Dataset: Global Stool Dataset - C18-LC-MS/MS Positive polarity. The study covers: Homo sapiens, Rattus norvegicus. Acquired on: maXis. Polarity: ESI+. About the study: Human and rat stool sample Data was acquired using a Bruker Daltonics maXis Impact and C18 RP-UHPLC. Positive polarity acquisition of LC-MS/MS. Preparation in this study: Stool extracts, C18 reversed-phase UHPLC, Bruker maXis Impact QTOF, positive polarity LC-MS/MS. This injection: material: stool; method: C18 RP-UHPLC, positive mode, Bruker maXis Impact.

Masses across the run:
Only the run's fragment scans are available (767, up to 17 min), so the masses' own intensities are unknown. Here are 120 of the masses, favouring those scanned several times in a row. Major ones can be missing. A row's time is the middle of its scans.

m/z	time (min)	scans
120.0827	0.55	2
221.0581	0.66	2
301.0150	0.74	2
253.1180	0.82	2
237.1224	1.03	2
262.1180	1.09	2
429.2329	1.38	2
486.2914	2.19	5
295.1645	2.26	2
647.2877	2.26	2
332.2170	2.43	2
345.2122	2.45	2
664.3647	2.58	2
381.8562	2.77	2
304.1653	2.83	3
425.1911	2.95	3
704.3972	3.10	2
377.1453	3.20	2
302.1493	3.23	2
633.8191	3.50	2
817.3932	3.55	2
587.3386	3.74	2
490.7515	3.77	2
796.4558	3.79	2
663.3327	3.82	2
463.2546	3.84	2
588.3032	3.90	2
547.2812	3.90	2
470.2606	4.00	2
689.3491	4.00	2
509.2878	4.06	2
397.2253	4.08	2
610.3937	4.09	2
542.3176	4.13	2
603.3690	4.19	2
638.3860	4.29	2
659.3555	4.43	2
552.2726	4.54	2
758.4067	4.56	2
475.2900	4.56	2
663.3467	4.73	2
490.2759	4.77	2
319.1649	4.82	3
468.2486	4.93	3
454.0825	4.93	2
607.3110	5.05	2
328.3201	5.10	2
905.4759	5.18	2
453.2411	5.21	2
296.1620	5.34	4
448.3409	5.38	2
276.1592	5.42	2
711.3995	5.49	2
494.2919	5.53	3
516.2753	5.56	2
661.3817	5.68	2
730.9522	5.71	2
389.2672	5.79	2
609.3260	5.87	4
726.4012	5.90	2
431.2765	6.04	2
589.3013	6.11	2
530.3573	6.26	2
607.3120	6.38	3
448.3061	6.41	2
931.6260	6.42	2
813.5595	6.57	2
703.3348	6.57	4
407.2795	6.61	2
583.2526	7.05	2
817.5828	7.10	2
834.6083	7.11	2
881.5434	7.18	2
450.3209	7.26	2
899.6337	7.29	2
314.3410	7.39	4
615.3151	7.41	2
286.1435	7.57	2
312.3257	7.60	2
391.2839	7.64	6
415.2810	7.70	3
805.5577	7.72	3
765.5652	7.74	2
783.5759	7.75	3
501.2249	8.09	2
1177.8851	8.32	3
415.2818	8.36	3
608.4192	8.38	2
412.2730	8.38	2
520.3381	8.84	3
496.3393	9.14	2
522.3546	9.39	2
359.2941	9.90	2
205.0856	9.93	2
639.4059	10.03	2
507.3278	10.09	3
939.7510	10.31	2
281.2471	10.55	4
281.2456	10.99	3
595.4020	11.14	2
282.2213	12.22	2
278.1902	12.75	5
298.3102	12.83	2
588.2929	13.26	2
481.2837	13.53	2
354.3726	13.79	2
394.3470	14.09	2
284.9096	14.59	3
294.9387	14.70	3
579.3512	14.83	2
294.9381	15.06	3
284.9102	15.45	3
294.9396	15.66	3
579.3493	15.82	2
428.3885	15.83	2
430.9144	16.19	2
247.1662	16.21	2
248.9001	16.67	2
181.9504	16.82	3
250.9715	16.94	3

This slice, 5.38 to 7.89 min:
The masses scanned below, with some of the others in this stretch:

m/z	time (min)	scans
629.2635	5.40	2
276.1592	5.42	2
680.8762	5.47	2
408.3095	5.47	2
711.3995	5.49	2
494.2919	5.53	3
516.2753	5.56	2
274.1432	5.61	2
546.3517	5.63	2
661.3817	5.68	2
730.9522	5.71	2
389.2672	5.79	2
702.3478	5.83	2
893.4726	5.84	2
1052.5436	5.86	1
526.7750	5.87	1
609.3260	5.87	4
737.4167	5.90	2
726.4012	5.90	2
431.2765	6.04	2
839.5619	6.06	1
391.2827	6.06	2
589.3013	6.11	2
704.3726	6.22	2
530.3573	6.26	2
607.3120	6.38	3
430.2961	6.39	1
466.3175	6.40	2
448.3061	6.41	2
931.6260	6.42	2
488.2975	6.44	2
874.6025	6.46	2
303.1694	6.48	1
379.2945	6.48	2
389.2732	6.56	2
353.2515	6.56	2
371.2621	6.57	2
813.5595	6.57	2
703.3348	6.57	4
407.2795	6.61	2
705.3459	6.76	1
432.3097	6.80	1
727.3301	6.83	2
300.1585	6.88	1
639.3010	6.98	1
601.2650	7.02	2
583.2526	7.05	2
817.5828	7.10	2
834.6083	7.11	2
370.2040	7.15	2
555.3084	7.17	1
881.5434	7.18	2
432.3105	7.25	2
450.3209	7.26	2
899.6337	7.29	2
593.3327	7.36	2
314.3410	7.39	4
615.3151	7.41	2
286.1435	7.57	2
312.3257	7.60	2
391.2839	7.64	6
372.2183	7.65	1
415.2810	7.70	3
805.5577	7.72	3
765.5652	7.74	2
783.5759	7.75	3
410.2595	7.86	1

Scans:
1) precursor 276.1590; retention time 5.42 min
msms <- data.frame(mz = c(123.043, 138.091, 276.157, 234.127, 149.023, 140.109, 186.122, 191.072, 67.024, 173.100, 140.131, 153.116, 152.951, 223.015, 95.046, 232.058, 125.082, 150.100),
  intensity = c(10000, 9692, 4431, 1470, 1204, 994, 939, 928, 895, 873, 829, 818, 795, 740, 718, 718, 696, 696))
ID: C16H22NO3+; most likely C16H21NO3 as [M+H]+. No structure assigned.
Annotated peaks:
  m/z 276.157 C16H22NO3+ (precursor)
  m/z 149.023 C8H5O3+
  m/z 138.091 C8H12NO+
  m/z 123.043 C7H7O2+

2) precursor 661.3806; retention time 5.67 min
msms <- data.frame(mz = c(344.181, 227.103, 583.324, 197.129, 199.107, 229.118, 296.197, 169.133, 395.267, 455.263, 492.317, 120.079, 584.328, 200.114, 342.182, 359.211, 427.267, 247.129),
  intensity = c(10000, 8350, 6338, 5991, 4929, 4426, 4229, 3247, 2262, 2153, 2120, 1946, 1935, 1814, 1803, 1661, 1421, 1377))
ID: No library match. No confident formula. Small ions: 169.133 C9H17N2O+.

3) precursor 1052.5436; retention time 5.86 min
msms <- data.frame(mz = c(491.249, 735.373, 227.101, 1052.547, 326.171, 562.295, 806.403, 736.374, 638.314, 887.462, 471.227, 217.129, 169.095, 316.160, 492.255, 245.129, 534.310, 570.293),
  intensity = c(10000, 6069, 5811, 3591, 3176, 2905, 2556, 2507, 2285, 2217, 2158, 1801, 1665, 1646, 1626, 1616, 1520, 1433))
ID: Tentatively CC(NC(=O)C(NC(=O)C(N)Cc1ccccc1)C(C)C)C(=O)N1CCCC1C(=O)NC(Cc1ccccc1)C(=O)N1CCCC1C(=O)NC(CCC(=O)O)C(=O)NC(C(=O)NC(Cc1ccccc1)C(=O)O)C(C)C or a related isomer (C55H73N9O12, [M+H]+).
Annotated peaks:
  m/z 1052.547 C55H74N9O12+ (precursor)
  m/z 245.129 C14H17N2O2+
  m/z 227.101 C10H15N2O4+
  m/z 217.129 C8H17N4O3+
  m/z 169.095 C6H11N5O+•

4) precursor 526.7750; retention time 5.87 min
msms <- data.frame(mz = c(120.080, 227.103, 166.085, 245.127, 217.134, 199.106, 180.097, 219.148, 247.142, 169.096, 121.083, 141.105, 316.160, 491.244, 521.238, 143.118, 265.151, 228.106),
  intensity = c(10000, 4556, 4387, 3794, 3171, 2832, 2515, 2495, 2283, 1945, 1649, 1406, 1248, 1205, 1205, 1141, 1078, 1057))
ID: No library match. No confident formula. Small ions: 143.118 C7H15N2O+, 120.080 C8H10N+. Often a marker: 120.080 (phenylalanine immonium); isomers are possible.

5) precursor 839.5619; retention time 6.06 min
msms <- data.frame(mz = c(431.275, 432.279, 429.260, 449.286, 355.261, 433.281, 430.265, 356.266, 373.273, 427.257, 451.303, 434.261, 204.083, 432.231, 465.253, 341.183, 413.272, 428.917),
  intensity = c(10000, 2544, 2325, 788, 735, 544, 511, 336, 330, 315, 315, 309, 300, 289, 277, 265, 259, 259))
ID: The ion is C48H80NaO10+.

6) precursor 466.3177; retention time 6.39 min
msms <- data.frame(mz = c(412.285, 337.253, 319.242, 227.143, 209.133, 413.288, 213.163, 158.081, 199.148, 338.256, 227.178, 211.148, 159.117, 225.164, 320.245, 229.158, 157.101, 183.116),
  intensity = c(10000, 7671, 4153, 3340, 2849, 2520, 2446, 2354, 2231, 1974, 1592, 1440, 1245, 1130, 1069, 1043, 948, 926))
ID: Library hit: glycocholic acid; C26H43NO6; [M+H]+; CC(CCC(=O)NCC(=O)O)C1CCC2C3C(O)CC4CC(O)CCC4(C)C3CC(O)C12C.
Annotated peaks:
  m/z 412.285 C26H38NO3+ (3 H2O lost)
  m/z 337.253 C24H33O+
  m/z 319.242 C24H31+
  m/z 229.158 C16H21O+
  m/z 227.178 C17H23+
  m/z 227.143 C16H19O+
  m/z 225.164 C17H21+
  m/z 213.163 C16H21+
  m/z 211.148 C16H19+
  m/z 209.133 C16H17+
  m/z 199.148 C15H19+
  m/z 183.116 C14H15+
  m/z 159.117 C12H15+
  m/z 158.081 C7H12NO3+
  m/z 157.101 C12H13+

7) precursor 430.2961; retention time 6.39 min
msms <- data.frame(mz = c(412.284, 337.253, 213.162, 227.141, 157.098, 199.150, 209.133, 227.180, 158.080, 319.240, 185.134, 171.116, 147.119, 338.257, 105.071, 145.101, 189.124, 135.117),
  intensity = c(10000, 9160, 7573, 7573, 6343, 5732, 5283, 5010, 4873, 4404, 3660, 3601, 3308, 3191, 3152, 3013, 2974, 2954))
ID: Elutes with scan 6, and together they fit one molecule, C26H43NO6, as [M+H]+ there and [M+H-2H2O]+ here. The ion is then C26H40NO4+.
Annotated peaks:
  m/z 412.284 C26H38NO3+ (H2O lost)
  m/z 337.253 C24H33O+ (C2H7NO3 lost)
  m/z 319.240 C24H31+
  m/z 227.141 C16H19O+
  m/z 213.162 C16H21+
  m/z 209.133 C16H17+
  m/z 171.116 C13H15+
  m/z 158.080 C7H12NO3+
  m/z 145.101 C11H13+
  m/z 135.117 C10H15+

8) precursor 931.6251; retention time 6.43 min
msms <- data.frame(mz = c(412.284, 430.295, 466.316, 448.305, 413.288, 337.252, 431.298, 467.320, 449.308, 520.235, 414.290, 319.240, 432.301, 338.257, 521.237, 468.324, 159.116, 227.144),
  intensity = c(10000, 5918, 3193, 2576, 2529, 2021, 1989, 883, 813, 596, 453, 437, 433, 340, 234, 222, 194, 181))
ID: Elutes with scan 6, and together they fit one molecule, C26H43NO6, as [M+H]+ there and [2M+H]+ here. The ion is then C52H87N2O12+.
Annotated peaks:
  m/z 520.235 C23H38NO12+
  m/z 466.316 C26H44NO6+
  m/z 448.305 C26H42NO5+
  m/z 430.295 C26H40NO4+
  m/z 412.284 C26H38NO3+
  m/z 337.252 C24H33O+
  m/z 319.240 C24H31+

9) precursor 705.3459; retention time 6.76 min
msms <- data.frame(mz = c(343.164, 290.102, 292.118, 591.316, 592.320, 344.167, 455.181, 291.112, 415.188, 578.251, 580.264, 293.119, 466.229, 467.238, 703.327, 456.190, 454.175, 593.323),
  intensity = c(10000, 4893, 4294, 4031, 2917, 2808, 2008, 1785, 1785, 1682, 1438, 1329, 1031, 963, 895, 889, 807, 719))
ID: Best ion formula, uncertain: C38H49N4O9+. This ion alone may not settle the call.
Annotated peaks:
  m/z 591.316 C33H43N4O6+
  m/z 456.190 C27H26N3O4+
  m/z 455.181 C24H27N2O7+
  m/z 454.175 C27H24N3O4+
  m/z 343.164 C19H23N2O4+
  m/z 292.118 C15H18NO5+
  m/z 290.102 C15H16NO5+

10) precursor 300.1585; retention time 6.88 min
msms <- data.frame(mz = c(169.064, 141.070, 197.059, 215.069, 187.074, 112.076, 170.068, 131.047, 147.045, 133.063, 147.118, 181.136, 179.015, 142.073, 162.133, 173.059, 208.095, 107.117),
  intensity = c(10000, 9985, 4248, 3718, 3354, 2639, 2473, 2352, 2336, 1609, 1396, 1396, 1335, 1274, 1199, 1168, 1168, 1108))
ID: C18H22NO3+; most likely C18H21NO3 as [M+H]+. No structure assigned.
Annotated peaks:
  m/z 215.069 C13H11O3+ (C5H11N lost)
  m/z 208.095 C11H14NO3+ (C7H8 lost)
  m/z 197.059 C13H9O2+
  m/z 187.074 C12H11O2+
  m/z 173.059 C11H9O2+
  m/z 169.064 C12H9O+
  m/z 147.045 C9H7O2+
  m/z 141.070 C11H9+
  m/z 112.076 C6H10NO+

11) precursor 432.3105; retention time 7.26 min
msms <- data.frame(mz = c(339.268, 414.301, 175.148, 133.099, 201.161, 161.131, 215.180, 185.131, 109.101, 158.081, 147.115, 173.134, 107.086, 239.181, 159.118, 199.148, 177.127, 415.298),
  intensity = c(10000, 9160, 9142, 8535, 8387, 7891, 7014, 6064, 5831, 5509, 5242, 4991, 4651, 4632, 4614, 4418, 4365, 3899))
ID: The ion is C26H42NO4+.
Annotated peaks:
  m/z 414.301 C26H40NO3+ (H2O lost)
  m/z 339.268 C24H35O+ (C2H7NO3 lost)
  m/z 215.180 C16H23+
  m/z 199.148 C15H19+
  m/z 185.131 C14H17+
  m/z 177.127 C12H17O+
  m/z 175.148 C13H19+
  m/z 161.131 C12H17+
  m/z 158.081 C7H12NO3+
  m/z 147.115 C11H15+
  m/z 109.101 C8H13+
  m/z 107.086 C8H11+

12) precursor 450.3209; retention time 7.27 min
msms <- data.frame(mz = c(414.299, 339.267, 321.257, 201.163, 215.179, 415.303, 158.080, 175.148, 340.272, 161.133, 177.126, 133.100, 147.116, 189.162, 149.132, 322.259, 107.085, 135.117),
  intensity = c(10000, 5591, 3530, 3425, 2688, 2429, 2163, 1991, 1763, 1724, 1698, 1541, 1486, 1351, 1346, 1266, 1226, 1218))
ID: [M+H]+ of C26H43NO5, probably Glycoursodeoxycholic acid, CC(CCC(=O)NCC(=O)O)C1CCC2C3C(O)CC4CC(O)CCC4(C)C3CCC12C.
Annotated peaks:
  m/z 414.299 C26H40NO3+ (2 H2O lost)
  m/z 339.267 C24H35O+
  m/z 321.257 C24H33+
  m/z 215.179 C16H23+
  m/z 201.163 C15H21+
  m/z 189.162 C14H21+
  m/z 177.126 C12H17O+
  m/z 175.148 C13H19+
  m/z 161.133 C12H17+
  m/z 158.080 C7H12NO3+
  m/z 149.132 C11H17+
  m/z 147.116 C11H15+
  m/z 135.117 C10H15+
  m/z 133.100 C10H13+
  m/z 107.085 C8H11+
Candidates for C26H43NO5 [M+H]+, with the chance of each:
  84% Glycoursodeoxycholic acid, CC(CCC(=O)NCC(=O)O)C1CCC2C3C(O)CC4CC(O)CCC4(C)C3CCC12C
  3% glycodeoxycholic acid, CC(CCC(=O)NCC(=O)O)C1CCC2C3CCC4CC(O)CCC4(C)C3CC(O)C12C
  13% none of these

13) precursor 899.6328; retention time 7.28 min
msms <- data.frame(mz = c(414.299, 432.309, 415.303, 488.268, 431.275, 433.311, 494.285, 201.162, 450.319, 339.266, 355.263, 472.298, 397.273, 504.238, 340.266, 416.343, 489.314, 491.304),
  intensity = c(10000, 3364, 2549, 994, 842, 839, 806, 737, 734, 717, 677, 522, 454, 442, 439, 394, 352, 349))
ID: Comes out with scan 12, and together they fit one molecule, C26H43NO5, as [M+H]+ there and [2M+H]+ here. So this ion is probably C52H87N2O10+.
Annotated peaks:
  m/z 494.285 C37H36N+
  m/z 472.298 C35H38N+
  m/z 450.319 C26H44NO5+
  m/z 432.309 C26H42NO4+
  m/z 414.299 C26H40NO3+
  m/z 397.273 C26H37O3+
  m/z 355.263 C24H35O2+
  m/z 339.266 C24H35O+
  m/z 201.162 C15H21+

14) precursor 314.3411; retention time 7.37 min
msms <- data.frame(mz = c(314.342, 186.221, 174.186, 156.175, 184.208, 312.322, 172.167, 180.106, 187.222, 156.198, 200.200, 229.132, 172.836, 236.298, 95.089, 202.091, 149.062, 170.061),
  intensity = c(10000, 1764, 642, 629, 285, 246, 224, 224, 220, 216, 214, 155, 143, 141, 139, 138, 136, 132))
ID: C20H44NO+; most likely C20H43NO as [M+H]+. No structure assigned.
Annotated peaks:
  m/z 314.342 C20H44NO+ (precursor)
  m/z 200.200 C12H26NO+
  m/z 186.221 C12H28N+
  m/z 174.186 C10H24NO+
  m/z 156.175 C10H22N+

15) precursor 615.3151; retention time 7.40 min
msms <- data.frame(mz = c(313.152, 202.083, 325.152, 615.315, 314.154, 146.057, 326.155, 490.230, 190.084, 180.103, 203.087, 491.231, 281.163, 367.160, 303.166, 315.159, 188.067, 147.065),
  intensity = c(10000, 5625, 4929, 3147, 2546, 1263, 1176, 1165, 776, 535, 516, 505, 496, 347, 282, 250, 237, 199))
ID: [M+Na]+ of C33H44N4O6, probably Urobilinogen, CCC1=C(C)C(Cc2[nH]c(Cc3[nH]c(CC4NC(=O)C(C)=C4CC)c(C)c3CCC(=O)O)c(CCC(=O)O)c2C)NC1=O. Likely class: Tetrapyrroles and derivatives.
Annotated peaks:
  m/z 615.315 C33H44N4NaO6+ (precursor)
  m/z 202.083 C10H13NNaO2+
  m/z 190.084 C9H13NNaO2+
  m/z 146.057 C7H9NNaO+
Candidates for C33H44N4O6 [M+Na]+, with the chance of each:
  71% Urobilinogen, CCC1=C(C)C(Cc2[nH]c(Cc3[nH]c(CC4NC(=O)C(C)=C4CC)c(C)c3CCC(=O)O)c(CCC(=O)O)c2C)NC1=O
  8% CCC1=C(C)C(Cc2[nH]c(Cc3[nH]c(CC4NC(=O)C(CC)=C4C)c(C)c3CCC(=O)O)c(CCC(=O)O)c2C)NC1=O
  21% none of these

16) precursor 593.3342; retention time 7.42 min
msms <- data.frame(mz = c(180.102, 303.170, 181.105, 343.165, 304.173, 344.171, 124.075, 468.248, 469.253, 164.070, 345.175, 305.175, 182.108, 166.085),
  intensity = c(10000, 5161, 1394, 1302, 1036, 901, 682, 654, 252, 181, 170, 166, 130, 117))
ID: Appears at about the same time as scan 15, and together they fit one molecule, C33H44N4O6, as [M+Na]+ there and [M+H]+ here. That would make the ion C33H45N4O6+.
Annotated peaks:
  m/z 468.248 C26H34N3O5+
  m/z 343.165 C19H23N2O4+
  m/z 303.170 C17H23N2O3+
  m/z 180.102 C10H14NO2+
  m/z 124.075 C7H10NO+
Candidates for C33H44N4O6 [M+H]+, with the chance of each:
  47% Urobilinogen, CCC1=C(C)C(Cc2[nH]c(Cc3[nH]c(CC4NC(=O)C(C)=C4CC)c(C)c3CCC(=O)O)c(CCC(=O)O)c2C)NC1=O
  14% CCC1=C(C)C(Cc2[nH]c(Cc3[nH]c(CC4NC(=O)C(CC)=C4C)c(C)c3CCC(=O)O)c(CCC(=O)O)c2C)NC1=O
  39% none of these

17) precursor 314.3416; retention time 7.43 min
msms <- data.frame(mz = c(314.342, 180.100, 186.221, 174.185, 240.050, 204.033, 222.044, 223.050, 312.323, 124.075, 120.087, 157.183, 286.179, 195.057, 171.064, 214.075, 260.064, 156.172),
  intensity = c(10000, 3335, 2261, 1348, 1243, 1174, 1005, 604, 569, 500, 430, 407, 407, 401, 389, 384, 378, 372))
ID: Best ion formula, uncertain: C20H44NO+.

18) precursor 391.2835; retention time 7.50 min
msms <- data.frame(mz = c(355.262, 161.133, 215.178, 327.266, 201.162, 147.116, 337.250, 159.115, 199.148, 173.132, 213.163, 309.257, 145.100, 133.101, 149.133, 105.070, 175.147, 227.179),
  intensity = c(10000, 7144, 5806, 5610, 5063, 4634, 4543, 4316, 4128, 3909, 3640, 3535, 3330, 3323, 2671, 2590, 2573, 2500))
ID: C24H38O4, seen as [M+H]+. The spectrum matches 12-Ketolithocholic acid, CC(CCC(=O)O)C1CCC2C3CCC4CC(O)CCC4(C)C3CC(=O)C12C (MSI level 2). Isomers are not excluded.
Annotated peaks:
  m/z 355.262 C24H35O2+ (2 H2O lost)
  m/z 337.250 C24H33O+ (3 H2O lost)
  m/z 327.266 C23H35O+ (CH2O2 + H2O lost)
  m/z 309.257 C23H33+
  m/z 227.179 C17H23+
  m/z 215.178 C16H23+
  m/z 213.163 C16H21+
  m/z 201.162 C15H21+
  m/z 199.148 C15H19+
  m/z 175.147 C13H19+
  m/z 173.132 C13H17+
  m/z 161.133 C12H17+
  m/z 147.116 C11H15+
  m/z 145.100 C11H13+
  m/z 133.101 C10H13+
  m/z 105.070 C8H9+

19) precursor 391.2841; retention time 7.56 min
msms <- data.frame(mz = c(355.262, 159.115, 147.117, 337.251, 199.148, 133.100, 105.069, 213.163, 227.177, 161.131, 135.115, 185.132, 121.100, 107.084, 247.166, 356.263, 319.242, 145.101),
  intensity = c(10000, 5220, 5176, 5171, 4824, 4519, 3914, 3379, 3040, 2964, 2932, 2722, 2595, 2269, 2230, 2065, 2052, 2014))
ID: C24H39O4+; most likely C24H38O4 as [M+H]+. No structure assigned. Likely class: Steroids and steroid derivatives.
Annotated peaks:
  m/z 355.262 C24H35O2+ (2 H2O lost)
  m/z 337.251 C24H33O+ (3 H2O lost)
  m/z 319.242 C24H31+
  m/z 213.163 C16H21+
  m/z 199.148 C15H19+
  m/z 185.132 C14H17+
  m/z 161.131 C12H17+
  m/z 147.117 C11H15+
  m/z 145.101 C11H13+
  m/z 135.115 C10H15+
  m/z 133.100 C10H13+
  m/z 121.100 C9H13+
  m/z 107.084 C8H11+
  m/z 105.069 C8H9+
Candidates, with the chance of each:
  16% CC(CCC(=O)O)C1CCC2C3CC(=O)C4CC(O)CCC4(C)C3CCC12C as [M+H]+
  6% 3beta,7beta-Dihydroxychol-5-en-24-oic Acid, CC(CCC(=O)O)C1CCC2C3C(O)C=C4CC(O)CCC4(C)C3CCC12C as [M+H]+
  4% Muricholic acid, CC(CCC(=O)O)C1CCC2C3C(O)C(O)C4CC(O)CCC4(C)C3CCC12C as [M+H-H2O]+
  4% 12alpha-hydroxy-3-oxo-5beta-cholan-24-oate, CC(CCC(=O)O)C1CCC2C3CCC4CC(=O)CCC4(C)C3CC(O)C12C as [M+H]+
  70% none of these

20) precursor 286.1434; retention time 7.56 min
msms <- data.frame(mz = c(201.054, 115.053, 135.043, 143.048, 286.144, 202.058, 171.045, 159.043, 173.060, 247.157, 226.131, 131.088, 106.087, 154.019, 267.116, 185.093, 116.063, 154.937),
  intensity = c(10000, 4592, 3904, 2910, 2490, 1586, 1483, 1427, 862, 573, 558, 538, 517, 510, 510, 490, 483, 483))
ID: The ion is C17H20NO3+.
Annotated peaks:
  m/z 286.144 C17H20NO3+ (precursor)
  m/z 201.054 C12H9O3+ (C5H11N lost)
  m/z 173.060 C11H9O2+
  m/z 171.045 C11H7O2+
  m/z 159.043 C10H7O2+
  m/z 143.048 C10H7O+
  m/z 115.053 C9H7+

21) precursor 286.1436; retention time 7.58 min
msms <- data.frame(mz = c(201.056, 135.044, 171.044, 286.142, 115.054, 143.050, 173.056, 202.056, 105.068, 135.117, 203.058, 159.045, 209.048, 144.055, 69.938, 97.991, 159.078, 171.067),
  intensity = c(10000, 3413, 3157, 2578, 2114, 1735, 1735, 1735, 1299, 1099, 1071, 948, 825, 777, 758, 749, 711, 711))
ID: The ion is C17H20NO3+.

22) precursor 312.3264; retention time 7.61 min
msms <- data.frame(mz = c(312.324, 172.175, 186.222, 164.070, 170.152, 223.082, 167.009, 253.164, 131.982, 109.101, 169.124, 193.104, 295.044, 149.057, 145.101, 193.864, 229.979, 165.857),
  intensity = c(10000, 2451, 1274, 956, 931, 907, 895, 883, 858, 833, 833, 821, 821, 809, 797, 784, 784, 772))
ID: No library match. No confident formula. Small ions: 109.101 C8H13+.

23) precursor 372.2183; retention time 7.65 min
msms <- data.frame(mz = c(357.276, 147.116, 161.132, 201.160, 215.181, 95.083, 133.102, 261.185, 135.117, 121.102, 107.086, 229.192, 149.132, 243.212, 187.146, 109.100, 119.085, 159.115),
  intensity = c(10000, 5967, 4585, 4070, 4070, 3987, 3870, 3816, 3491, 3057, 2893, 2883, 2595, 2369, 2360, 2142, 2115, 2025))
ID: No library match. No confident formula. Small ions: 161.132 C12H17+, 149.132 C11H17+, 147.116 C11H15+, 135.117 C10H15+, 121.102 C9H13+, 119.085 C9H11+, 109.100 C8H13+, 107.086 C8H11+.

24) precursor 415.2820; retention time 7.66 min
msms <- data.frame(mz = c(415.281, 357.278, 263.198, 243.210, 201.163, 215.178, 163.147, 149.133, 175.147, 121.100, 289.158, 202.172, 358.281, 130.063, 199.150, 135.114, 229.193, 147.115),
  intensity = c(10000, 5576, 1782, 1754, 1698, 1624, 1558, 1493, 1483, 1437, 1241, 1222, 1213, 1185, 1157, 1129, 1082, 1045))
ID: C24H40NaO4+; most likely C24H40O4 as [M+Na]+. No structure assigned.
Annotated peaks:
  m/z 415.281 C24H40NaO4+ (precursor)
  m/z 357.278 C24H37O2+
  m/z 243.210 C18H27+
  m/z 215.178 C16H23+
  m/z 202.172 C15H22+•
  m/z 201.163 C15H21+
  m/z 175.147 C13H19+
  m/z 163.147 C12H19+
  m/z 149.133 C11H17+
  m/z 121.100 C9H13+

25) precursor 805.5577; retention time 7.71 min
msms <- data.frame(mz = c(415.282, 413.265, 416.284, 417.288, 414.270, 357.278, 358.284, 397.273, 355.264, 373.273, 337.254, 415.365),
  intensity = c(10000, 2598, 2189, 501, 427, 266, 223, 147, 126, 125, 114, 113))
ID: Best ion formula, uncertain: C48H78NaO8+. Likely class: Steroids and steroid derivatives.
Candidates for C48H78O8 [M+Na]+, with the chance of each:
  13% CC(CCC(=O)OC1CCC2(C)C(C1)CC(O)C1C2CC(O)C2(C)C(C(C)CCC(=O)O)CCC12)C1CCC2C3CCC4CC(O)CCC4(C)C3CC(O)C12C
  11% CC(CCC(=O)OC1CCC2(C)C(C1)CC(O)C1C2CC(O)C2(C)C(C(C)CCC(=O)O)CCC12)C1CCC2C3C(O)CC4CC(O)CCC4(C)C3CCC12C
  76% none of these

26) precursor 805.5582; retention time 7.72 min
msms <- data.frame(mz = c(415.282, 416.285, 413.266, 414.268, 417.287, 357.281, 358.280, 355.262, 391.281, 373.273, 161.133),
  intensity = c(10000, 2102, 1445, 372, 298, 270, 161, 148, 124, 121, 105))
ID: Best ion formula, uncertain: C48H78NaO8+.
Candidates for C48H78O8 [M+Na]+, with the chance of each:
  13% CC(CCC(=O)OC1CCC2(C)C(C1)CC(O)C1C2CC(O)C2(C)C(C(C)CCC(=O)O)CCC12)C1CCC2C3CCC4CC(O)CCC4(C)C3CC(O)C12C
  11% CC(CCC(=O)OC1CCC2(C)C(C1)CC(O)C1C2CC(O)C2(C)C(C(C)CCC(=O)O)CCC12)C1CCC2C3C(O)CC4CC(O)CCC4(C)C3CCC12C
  76% none of these

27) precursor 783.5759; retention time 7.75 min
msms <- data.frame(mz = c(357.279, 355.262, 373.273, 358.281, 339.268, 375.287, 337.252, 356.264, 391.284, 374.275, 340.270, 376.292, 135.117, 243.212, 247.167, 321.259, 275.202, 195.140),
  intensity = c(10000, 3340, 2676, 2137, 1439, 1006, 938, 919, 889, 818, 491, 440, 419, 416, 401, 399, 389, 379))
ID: Tentatively CC(CCC(=O)O)C1CCC2C3C(O)CC4CC(OC(=O)CCC(C)C5CCC6C7C(O)CC8CC(O)CCC8(C)C7CC(O)C56C)CCC4(C)C3CCC12C or a related isomer (C48H78O8, [M+H]+).
Annotated peaks:
  m/z 391.284 C24H39O4+
  m/z 375.287 C24H39O3+
  m/z 373.273 C24H37O3+
  m/z 357.279 C24H37O2+
  m/z 355.262 C24H35O2+
  m/z 339.268 C24H35O+
  m/z 337.252 C24H33O+
  m/z 247.167 C16H23O2+
  m/z 243.212 C18H27+
  m/z 135.117 C10H15+
Candidates for C48H78O8 [M+H]+, with the chance of each:
  26% CC(CCC(=O)O)C1CCC2C3C(O)CC4CC(OC(=O)CCC(C)C5CCC6C7C(O)CC8CC(O)CCC8(C)C7CC(O)C56C)CCC4(C)C3CCC12C
  10% CC(CCC(=O)OC1CCC2(C)C(C1)CC(O)C1C2CC(O)C2(C)C(C(C)CCC(=O)O)CCC12)C1CCC2C3CCC4CC(O)CCC4(C)C3CC(O)C12C
  7% CC(CCC(=O)OC1CCC2(C)C(C1)CC(O)C1C2CC(O)C2(C)C(C(C)CCC(=O)O)CCC12)C1CCC2C3C(O)CC4CC(O)CCC4(C)C3CCC12C
  57% none of these

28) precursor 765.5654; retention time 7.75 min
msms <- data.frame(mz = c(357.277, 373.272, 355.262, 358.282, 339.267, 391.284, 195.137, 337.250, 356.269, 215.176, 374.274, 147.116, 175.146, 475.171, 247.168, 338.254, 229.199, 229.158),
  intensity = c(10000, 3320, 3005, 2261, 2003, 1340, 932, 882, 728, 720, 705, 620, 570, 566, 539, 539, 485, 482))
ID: Elutes with scan 27, and together they fit one molecule, C48H78O8, as [M+H]+ there and [M+H-H2O]+ here. So this ion is probably C48H77O7+.
Annotated peaks:
  m/z 391.284 C24H39O4+
  m/z 373.272 C24H37O3+
  m/z 357.277 C24H37O2+
  m/z 355.262 C24H35O2+
  m/z 339.267 C24H35O+
  m/z 337.250 C24H33O+
  m/z 247.168 C16H23O2+
  m/z 229.158 C16H21O+
  m/z 195.137 C12H19O2+
  m/z 147.116 C11H15+
Candidates, with the chance of each:
  26% CC(CCC(=O)OC1CCC2(C)C(C1)CC(O)C1C2CCC2(C)C(C(C)CCC(=O)O)CCC12)C1CCC2C3C(=O)CC4CC(O)CCC4(C)C3CCC12C as [M+H]+
  9% CC(CCC(=O)O)C1CCC2C3C(O)CC4CC(OC(=O)CCC(C)C5CCC6C7C(O)CC8CC(O)CCC8(C)C7CC(O)C56C)CCC4(C)C3CCC12C as [M+H-H2O]+
  4% CC(CCC(=O)OC1CCC2(C)C(CCC3C2CC(O)C2(C)C(C(C)CCC(=O)O)CCC32)C1)C1CCC2C3CCC4CC(O)CCC4(C)C3CC(=O)C12C as [M+H]+
  3% CC(CCC(=O)O)C1CCC2C3C(O)CC4CC(OC(=O)CCC(C)C5CCC6C7CCC8CC(O)CCC8(C)C7CC(=O)C56C)CCC4(C)C3CCC12C as [M+H]+ (in silico)
  58% none of these

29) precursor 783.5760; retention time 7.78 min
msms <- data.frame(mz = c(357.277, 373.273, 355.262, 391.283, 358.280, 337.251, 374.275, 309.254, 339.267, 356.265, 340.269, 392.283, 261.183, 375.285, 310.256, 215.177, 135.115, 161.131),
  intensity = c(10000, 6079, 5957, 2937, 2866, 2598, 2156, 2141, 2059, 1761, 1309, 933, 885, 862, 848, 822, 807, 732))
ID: Tentatively CC(CCC(=O)O)C1CCC2C3C(O)CC4CC(OC(=O)CCC(C)C5CCC6C7C(O)CC8CC(O)CCC8(C)C7CC(O)C56C)CCC4(C)C3CCC12C or a related isomer (C48H78O8, [M+H]+).
Annotated peaks:
  m/z 391.283 C24H39O4+
  m/z 373.273 C24H37O3+
  m/z 357.277 C24H37O2+
  m/z 355.262 C24H35O2+
  m/z 339.267 C24H35O+
  m/z 337.251 C24H33O+
  m/z 261.183 C17H25O2+
  m/z 215.177 C16H23+
  m/z 161.131 C12H17+
Candidates for C48H78O8 [M+H]+, with the chance of each:
  25% CC(CCC(=O)O)C1CCC2C3C(O)CC4CC(OC(=O)CCC(C)C5CCC6C7C(O)CC8CC(O)CCC8(C)C7CC(O)C56C)CCC4(C)C3CCC12C
  10% CC(CCC(=O)OC1CCC2(C)C(C1)CC(O)C1C2CC(O)C2(C)C(C(C)CCC(=O)O)CCC12)C1CCC2C3CCC4CC(O)CCC4(C)C3CC(O)C12C
  7% CC(CCC(=O)OC1CCC2(C)C(C1)CC(O)C1C2CC(O)C2(C)C(C(C)CCC(=O)O)CCC12)C1CCC2C3C(O)CC4CC(O)CCC4(C)C3CCC12C
  58% none of these

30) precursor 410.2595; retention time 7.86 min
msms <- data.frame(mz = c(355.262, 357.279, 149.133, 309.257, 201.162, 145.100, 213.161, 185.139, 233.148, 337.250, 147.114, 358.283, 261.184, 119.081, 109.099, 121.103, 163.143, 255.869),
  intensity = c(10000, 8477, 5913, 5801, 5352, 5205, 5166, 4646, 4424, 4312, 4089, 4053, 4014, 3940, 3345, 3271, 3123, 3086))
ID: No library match. No confident formula. Small ions: 163.143 C7H19N2O2+, 149.133 C11H17+.

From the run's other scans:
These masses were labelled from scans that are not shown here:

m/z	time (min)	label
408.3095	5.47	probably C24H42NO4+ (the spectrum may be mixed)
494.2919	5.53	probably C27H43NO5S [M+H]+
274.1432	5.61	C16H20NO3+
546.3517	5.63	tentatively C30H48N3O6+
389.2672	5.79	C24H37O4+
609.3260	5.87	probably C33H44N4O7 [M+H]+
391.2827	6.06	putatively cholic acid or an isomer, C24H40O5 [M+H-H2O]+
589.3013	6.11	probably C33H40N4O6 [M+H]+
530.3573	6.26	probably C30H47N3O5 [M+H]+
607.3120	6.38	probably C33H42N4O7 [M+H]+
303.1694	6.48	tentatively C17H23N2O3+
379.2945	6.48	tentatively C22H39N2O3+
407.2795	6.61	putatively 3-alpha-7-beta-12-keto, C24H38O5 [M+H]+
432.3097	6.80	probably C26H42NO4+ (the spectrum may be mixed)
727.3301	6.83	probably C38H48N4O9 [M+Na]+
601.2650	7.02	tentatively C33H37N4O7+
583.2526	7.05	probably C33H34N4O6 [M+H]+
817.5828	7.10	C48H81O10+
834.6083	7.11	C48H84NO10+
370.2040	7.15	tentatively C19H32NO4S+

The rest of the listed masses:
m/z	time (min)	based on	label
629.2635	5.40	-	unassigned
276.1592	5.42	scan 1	probably C16H21NO3 [M+H]+
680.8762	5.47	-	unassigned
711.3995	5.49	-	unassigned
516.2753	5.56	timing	probably [M+Na]+ of the molecule that gives 494.2919 (C27H43NO5S)
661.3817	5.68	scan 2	unassigned
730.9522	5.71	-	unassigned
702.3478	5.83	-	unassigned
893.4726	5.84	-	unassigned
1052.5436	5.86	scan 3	tentatively CC(NC(=O)C(NC(=O)C(N)Cc1ccccc1)C(C)C)C(=O)N1CCCC1C(=O)NC(Cc1ccccc1)C(=O)N1CCCC1C(=O)NC(CCC(=O)O)C(=O)NC(C(=O)NC(Cc1ccccc1)C(=O)O)C(C)C or an isomer, C55H73N9O12 [M+H]+
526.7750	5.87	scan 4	unassigned
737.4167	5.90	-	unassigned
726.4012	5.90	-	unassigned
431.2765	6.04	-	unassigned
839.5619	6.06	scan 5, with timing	probably [2M+Na]+ of the molecule that gives 391.2827 (putatively cholic acid or an isomer)
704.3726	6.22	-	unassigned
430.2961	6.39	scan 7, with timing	probably [M+H-2H2O]+ of the molecule that gives 466.3175 (putatively glycocholic acid)
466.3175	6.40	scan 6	putatively glycocholic acid, C26H43NO6 [M+H]+
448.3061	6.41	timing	probably [M+H-H2O]+ of the molecule that gives 466.3175 (putatively glycocholic acid)
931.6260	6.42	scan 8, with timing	probably [2M+H]+ of the molecule that gives 466.3175 (putatively glycocholic acid)
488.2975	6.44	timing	probably [M+Na]+ of the molecule that gives 466.3175 (putatively glycocholic acid)
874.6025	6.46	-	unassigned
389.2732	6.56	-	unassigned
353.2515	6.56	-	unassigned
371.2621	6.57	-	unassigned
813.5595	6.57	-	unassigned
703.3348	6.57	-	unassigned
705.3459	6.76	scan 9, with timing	probably [M+H]+ of the molecule that gives 727.3301 (C38H48N4O9)
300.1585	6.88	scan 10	probably C18H21NO3 [M+H]+
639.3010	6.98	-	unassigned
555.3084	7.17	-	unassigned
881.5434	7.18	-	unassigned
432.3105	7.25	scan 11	C26H42NO4+
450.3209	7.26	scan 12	likely Glycoursodeoxycholic acid, C26H43NO5 [M+H]+
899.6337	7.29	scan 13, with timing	probably [2M+H]+ of the molecule that gives 450.3209 (likely Glycoursodeoxycholic acid)
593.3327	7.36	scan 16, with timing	probably [M+H]+ of the molecule that gives 615.3151 (likely Urobilinogen)
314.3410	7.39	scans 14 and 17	probably C20H43NO [M+H]+
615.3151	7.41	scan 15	likely Urobilinogen, C33H44N4O6 [M+Na]+
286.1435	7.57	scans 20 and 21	C17H20NO3+
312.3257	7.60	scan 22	unassigned
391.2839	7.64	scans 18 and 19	putatively 12-Ketolithocholic acid, C24H38O4 [M+H]+
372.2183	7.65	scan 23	unassigned
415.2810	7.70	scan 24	probably C24H40O4 [M+Na]+
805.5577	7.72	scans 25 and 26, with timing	probably [M+Na]+ of the molecule that gives 783.5759 (C48H78O8)
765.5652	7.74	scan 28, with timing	probably [M+H-H2O]+ of the molecule that gives 783.5759 (C48H78O8)
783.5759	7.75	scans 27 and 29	tentatively CC(CCC(=O)O)C1CCC2C3C(O)CC4CC(OC(=O)CCC(C)C5CCC6C7C(O)CC8CC(O)CCC8(C)C7CC(O)C56C)CCC4(C)C3CCC12C or an isomer, C48H78O8 [M+H]+
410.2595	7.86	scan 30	unassigned

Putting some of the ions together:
- At 5.53 min, 2 masses probably come from one molecule, C27H43NO5S: 494.2919 [M+H]+ and 516.2753 [M+Na]+.
- At 6.06 min, 2 masses probably come from one molecule, putatively cholic acid or an isomer (C24H40O5): 391.2827 [M+H-H2O]+ and 839.5619 [2M+Na]+.
- At 6.40 min, 5 masses probably come from one molecule, putatively glycocholic acid (C26H43NO6): 466.3175 [M+H]+, 488.2975 [M+Na]+, 448.3061 [M+H-H2O]+, 430.2961 [M+H-2H2O]+ and 931.6260 [2M+H]+.
- At 6.83 min, 2 masses probably come from one molecule, C38H48N4O9: 727.3301 [M+Na]+ and 705.3459 [M+H]+.
- At 7.26 min, 2 masses probably come from one molecule, likely Glycoursodeoxycholic acid (C26H43NO5): 450.3209 [M+H]+ and 899.6337 [2M+H]+.
- At 7.41 min, 2 masses probably come from one molecule, likely Urobilinogen (C33H44N4O6): 615.3151 [M+Na]+ and 593.3327 [M+H]+.
- At 7.75 min, 3 masses probably come from one molecule, tentatively CC(CCC(=O)O)C1CCC2C3C(O)CC4CC(OC(=O)CCC(C)C5CCC6C7C(O)CC8CC(O)CCC8(C)C7CC(O)C56C)CCC4(C)C3CCC12C or an isomer (C48H78O8): 783.5759 [M+H]+, 805.5577 [M+Na]+ and 765.5652 [M+H-H2O]+.